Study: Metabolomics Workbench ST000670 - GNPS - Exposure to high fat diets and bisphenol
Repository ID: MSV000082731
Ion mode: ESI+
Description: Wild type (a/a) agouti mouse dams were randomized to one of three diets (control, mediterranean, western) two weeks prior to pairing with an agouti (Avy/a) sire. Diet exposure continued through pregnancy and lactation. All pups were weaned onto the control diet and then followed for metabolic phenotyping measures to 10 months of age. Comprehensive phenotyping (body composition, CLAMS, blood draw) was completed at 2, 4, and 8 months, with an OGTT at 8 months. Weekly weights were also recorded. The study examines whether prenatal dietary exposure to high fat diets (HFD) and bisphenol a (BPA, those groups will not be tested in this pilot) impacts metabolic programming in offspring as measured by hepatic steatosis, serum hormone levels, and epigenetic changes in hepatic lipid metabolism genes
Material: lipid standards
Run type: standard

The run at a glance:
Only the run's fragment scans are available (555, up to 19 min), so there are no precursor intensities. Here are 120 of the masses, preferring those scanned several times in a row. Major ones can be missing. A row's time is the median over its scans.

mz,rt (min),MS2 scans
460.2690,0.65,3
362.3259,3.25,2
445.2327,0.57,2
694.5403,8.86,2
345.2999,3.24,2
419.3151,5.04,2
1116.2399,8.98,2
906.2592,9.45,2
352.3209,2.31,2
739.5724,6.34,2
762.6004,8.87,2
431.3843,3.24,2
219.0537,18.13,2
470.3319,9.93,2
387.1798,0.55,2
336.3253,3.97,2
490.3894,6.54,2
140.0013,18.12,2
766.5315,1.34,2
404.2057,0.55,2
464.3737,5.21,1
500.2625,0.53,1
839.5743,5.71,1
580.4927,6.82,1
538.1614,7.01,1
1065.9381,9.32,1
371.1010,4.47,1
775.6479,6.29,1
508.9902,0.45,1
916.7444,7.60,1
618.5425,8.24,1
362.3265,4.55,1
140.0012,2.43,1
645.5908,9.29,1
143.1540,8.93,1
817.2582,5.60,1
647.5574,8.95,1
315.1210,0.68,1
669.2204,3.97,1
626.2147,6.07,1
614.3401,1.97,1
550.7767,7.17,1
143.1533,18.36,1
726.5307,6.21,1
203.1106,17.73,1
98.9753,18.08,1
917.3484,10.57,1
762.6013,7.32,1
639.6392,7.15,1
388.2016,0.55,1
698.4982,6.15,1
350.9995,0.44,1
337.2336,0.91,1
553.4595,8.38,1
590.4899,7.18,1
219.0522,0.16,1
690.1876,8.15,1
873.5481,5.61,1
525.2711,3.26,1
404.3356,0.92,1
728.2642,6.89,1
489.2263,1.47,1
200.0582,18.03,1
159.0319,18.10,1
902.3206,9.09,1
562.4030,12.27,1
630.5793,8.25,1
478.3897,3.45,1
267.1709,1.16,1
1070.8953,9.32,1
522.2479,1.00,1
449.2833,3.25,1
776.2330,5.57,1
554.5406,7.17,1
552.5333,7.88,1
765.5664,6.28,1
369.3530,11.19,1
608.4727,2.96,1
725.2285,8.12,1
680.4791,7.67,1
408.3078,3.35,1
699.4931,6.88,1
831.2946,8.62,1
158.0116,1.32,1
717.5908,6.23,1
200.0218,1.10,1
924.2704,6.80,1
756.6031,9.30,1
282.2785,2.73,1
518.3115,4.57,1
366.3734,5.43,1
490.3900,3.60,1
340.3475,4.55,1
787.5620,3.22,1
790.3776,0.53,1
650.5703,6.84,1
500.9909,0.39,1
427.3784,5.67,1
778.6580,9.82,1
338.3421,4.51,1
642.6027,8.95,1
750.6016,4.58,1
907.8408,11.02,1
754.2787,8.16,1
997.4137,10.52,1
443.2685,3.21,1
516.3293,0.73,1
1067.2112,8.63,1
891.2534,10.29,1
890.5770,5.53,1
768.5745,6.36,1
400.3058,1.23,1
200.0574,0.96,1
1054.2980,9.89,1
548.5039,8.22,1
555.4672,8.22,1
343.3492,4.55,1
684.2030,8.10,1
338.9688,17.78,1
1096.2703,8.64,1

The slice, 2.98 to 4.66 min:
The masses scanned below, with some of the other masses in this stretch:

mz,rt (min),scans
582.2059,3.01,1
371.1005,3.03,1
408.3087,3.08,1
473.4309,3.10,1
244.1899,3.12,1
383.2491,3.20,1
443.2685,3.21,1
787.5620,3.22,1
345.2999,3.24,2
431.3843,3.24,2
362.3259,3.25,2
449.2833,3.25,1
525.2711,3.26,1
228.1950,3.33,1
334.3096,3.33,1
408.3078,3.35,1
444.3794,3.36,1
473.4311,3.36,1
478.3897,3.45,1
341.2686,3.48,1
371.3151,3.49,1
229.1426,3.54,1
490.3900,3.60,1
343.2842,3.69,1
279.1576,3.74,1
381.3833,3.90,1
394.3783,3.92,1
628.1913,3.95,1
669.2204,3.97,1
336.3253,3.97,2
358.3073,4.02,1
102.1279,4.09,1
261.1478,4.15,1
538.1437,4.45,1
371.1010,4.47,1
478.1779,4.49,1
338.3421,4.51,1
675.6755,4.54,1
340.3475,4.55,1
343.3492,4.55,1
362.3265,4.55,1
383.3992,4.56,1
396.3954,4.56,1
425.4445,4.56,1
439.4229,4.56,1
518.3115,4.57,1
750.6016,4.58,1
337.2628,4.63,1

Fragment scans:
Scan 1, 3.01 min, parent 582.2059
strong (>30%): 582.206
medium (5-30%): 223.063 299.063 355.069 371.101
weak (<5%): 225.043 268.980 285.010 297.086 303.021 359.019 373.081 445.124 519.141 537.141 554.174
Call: Likely siloxane background ion.

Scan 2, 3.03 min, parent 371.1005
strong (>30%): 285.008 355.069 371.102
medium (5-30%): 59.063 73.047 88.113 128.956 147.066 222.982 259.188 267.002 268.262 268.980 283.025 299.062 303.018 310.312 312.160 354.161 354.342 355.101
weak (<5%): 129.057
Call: Likely siloxane background ion.

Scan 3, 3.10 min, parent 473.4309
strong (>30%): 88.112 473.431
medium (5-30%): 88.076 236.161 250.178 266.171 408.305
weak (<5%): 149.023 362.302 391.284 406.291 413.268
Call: Small ions: 88.112 C5H14N+, 88.076 C4H10NO+. Tentative formulas, best first: C27H57N2O4+ 0.11.

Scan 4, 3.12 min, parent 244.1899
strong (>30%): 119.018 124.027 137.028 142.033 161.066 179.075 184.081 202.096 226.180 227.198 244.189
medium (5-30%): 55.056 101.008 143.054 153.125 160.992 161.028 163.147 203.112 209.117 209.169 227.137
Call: Tentative composition C13H26NO3+. Some main peaks are unassigned, so the spectrum may be mixed.

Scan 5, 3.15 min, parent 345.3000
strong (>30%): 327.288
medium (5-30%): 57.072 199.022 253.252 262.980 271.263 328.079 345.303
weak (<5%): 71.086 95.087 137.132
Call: Likely formula C20H40O4 ([M+H]+, ion C20H41O4+). Likely class: Glycerolipids. This scan alone may not settle the call.
Peak formulas, by exact mass:
m/z 71.086 C5H11+
m/z 253.252 C17H33O+ loss of C3H8O3
m/z 271.263 C17H35O2+ loss of C3H6O2
m/z 327.288 C20H39O3+ loss of H2O
m/z 345.303 C20H41O4+ precursor

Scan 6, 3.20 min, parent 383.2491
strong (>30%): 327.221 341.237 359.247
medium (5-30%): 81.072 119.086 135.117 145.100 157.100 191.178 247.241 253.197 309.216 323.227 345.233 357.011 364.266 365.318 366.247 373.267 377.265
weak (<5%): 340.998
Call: Mass differences fit C2H2O to 341.237. Small ions: 135.117 C10H15+, 119.086 C9H11+.

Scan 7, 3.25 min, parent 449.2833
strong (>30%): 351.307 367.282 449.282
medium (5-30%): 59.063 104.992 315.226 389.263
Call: Mass differences fit C2H4O2 to 389.263, H3PO4 to 351.307.

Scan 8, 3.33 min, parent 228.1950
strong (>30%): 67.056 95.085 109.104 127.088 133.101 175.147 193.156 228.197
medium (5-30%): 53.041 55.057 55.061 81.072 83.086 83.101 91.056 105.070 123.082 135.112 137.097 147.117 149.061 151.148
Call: Small ions: 151.148 C11H19+, 95.085 C7H11+, 83.086 C6H11+.

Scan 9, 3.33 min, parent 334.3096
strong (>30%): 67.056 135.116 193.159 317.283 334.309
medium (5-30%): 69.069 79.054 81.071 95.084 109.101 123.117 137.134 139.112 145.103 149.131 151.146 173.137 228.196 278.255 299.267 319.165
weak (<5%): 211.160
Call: Composition C22H40NO+; not identified further. This scan alone may not settle the call.

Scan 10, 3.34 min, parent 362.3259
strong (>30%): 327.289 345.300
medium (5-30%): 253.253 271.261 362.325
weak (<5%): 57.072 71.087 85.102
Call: Elutes with scan 5, and the two masses fit one molecule, C20H40O4, as [M+H]+ there and [M+NH4]+ here. Probably MG 17:0, C20H40O4, as [M+NH4]+.
Peak formulas, by exact mass:
m/z 253.253 C17H33O+
m/z 271.261 C17H35O2+ loss of C3H9NO2
m/z 327.289 C20H39O3+ loss of H2O + NH3
m/z 345.300 C20H41O4+ loss of NH3
m/z 362.325 C20H44NO4+ precursor

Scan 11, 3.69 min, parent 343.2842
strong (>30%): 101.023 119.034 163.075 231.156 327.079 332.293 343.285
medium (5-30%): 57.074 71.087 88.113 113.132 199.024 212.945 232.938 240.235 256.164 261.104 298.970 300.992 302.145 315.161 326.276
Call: Small ions: 113.132 C8H17+, 101.023 C4H5O3+.

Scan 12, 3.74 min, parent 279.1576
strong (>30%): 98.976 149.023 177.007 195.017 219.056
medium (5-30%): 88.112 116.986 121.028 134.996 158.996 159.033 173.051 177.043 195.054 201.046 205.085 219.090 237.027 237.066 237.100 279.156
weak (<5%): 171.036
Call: Likely formula C16H22O4 ([M+H]+, ion C16H23O4+). Some main peaks are unassigned, so the spectrum may be mixed.

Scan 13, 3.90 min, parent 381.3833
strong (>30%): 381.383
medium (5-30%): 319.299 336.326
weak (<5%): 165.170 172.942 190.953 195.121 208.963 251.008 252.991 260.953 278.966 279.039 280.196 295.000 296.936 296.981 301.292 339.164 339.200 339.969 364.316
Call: Composition C24H49N2O+; not identified further. This scan alone may not settle the call.

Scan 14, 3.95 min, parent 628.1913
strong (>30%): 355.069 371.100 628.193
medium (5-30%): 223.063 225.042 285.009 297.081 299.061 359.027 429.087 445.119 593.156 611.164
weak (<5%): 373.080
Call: Likely siloxane background ion.

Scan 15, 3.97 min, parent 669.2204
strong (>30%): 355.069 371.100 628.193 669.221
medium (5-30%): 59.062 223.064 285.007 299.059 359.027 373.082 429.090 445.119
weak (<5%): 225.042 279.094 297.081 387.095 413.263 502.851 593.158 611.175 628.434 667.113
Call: Likely siloxane background ion.

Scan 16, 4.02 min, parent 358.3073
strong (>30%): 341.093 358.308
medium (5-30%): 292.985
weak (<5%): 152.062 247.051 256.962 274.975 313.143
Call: Tentative composition C22H41NNaO+. Another ion of the same compound would help confirm this.

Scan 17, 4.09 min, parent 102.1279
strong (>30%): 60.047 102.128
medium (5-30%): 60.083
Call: Tentative composition C6H16N+.

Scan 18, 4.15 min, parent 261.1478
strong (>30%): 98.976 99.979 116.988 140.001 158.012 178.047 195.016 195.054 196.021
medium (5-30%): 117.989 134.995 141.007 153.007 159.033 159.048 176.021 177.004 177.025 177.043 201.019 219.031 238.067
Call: Tentative composition C16H21O3+. Another ion of the same compound would help confirm this. Some main peaks are unassigned, so the spectrum may be mixed.

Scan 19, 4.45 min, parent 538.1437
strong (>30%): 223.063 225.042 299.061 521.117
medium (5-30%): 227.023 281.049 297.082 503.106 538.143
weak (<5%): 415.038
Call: Likely siloxane background ion.

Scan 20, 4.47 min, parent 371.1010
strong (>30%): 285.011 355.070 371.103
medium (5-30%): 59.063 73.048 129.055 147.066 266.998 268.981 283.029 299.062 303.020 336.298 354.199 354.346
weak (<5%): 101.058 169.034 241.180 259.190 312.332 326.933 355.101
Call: Likely siloxane background ion.

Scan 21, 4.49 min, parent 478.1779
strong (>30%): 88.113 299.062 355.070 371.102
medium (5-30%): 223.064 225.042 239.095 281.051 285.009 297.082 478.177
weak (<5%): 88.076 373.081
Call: Likely siloxane background ion.

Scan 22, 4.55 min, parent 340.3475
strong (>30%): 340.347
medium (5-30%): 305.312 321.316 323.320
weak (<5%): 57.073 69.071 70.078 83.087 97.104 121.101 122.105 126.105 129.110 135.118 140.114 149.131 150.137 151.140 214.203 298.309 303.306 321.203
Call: Mass differences fit NH3 to 323.320. Small ions: 121.101 C9H13+, 69.071 C5H9+.

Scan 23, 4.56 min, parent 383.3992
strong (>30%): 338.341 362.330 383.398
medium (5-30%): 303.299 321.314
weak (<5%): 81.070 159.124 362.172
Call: Composition C24H51N2O+; not identified further. This scan alone may not settle the call.
Peak formulas, by exact mass:
m/z 81.070 C6H9+
m/z 338.341 C22H44NO+ loss of C2H7N
m/z 383.398 C24H51N2O+ precursor

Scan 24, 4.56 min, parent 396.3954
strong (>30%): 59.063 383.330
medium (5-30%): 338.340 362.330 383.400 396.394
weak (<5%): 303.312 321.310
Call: Tentative composition C24H50N3O+. Another ion of the same compound would help confirm this. Some main peaks are unassigned, so the spectrum may be mixed.

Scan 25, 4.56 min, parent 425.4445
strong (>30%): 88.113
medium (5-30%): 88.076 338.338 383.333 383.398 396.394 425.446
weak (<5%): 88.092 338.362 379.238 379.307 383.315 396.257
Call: Mass differences fit C3H6 to 383.398. Small ions: 88.113 C5H14N+, 88.076 C4H10NO+. Tentative formulas, best first: C27H57N2O+ 0.10.

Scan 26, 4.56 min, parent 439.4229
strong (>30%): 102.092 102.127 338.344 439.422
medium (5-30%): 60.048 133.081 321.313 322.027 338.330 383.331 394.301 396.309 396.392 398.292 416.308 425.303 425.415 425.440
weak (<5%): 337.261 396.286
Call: Small ions: 102.127 C6H16N+, 102.092 C5H12NO+.

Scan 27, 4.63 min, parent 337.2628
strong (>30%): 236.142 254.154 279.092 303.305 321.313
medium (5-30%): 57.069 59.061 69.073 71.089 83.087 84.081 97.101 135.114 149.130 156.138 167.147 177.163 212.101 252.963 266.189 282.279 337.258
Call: Small ions: 97.101 C7H13+, 84.081 C5H10N+, 59.061 C2H7N2+, 57.069 C4H9+.

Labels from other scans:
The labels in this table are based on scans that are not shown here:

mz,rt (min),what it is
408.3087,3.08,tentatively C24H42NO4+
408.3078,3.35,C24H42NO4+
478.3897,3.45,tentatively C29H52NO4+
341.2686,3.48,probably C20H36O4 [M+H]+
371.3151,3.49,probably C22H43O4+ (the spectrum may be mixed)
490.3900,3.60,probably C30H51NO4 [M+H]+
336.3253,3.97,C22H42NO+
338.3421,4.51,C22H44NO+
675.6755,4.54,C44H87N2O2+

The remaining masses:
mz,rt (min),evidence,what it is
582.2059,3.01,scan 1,probably a siloxane background ion
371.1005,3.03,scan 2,probably a siloxane background ion
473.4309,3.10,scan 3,no label
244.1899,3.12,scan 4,tentatively C13H26NO3+ (the spectrum may be mixed)
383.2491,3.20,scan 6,no label
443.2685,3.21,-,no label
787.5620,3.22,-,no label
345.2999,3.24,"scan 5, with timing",probably [M+H]+ of the molecule that gives 362.3259 (likely MG 17:0)
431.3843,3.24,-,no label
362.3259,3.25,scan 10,"likely MG 17:0, C20H40O4 [M+NH4]+"
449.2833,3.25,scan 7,no label
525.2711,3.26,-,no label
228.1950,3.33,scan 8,no label
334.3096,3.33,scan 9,probably C22H40NO+
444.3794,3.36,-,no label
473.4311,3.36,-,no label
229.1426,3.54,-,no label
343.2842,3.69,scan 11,no label
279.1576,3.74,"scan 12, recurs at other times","probably C16H22O4 [M+H]+ (the spectrum may be mixed) (perhaps background, or a peak's tail)"
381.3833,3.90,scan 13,probably C24H49N2O+
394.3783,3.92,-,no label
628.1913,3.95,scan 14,probably a siloxane background ion
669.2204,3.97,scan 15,probably a siloxane background ion
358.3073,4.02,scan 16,tentatively C22H41NNaO+
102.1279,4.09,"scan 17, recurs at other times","tentatively C6H16N+ (perhaps background, or a peak's tail)"
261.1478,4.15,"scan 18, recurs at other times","tentatively C16H21O3+ (the spectrum may be mixed) (perhaps background, or a peak's tail)"
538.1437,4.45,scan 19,probably a siloxane background ion
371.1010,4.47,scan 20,probably a siloxane background ion
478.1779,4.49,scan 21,probably a siloxane background ion
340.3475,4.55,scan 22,no label
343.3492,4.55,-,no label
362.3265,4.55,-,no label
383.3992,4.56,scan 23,probably C24H51N2O+
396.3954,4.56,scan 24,tentatively C24H50N3O+ (the spectrum may be mixed)
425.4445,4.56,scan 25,no label
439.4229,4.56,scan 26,no label
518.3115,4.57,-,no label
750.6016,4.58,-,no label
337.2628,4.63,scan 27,no label

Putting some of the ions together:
- At 3.25 min, 2 masses probably come from one molecule, likely MG 17:0 (C20H40O4): 362.3259 [M+NH4]+ and 345.2999 [M+H]+.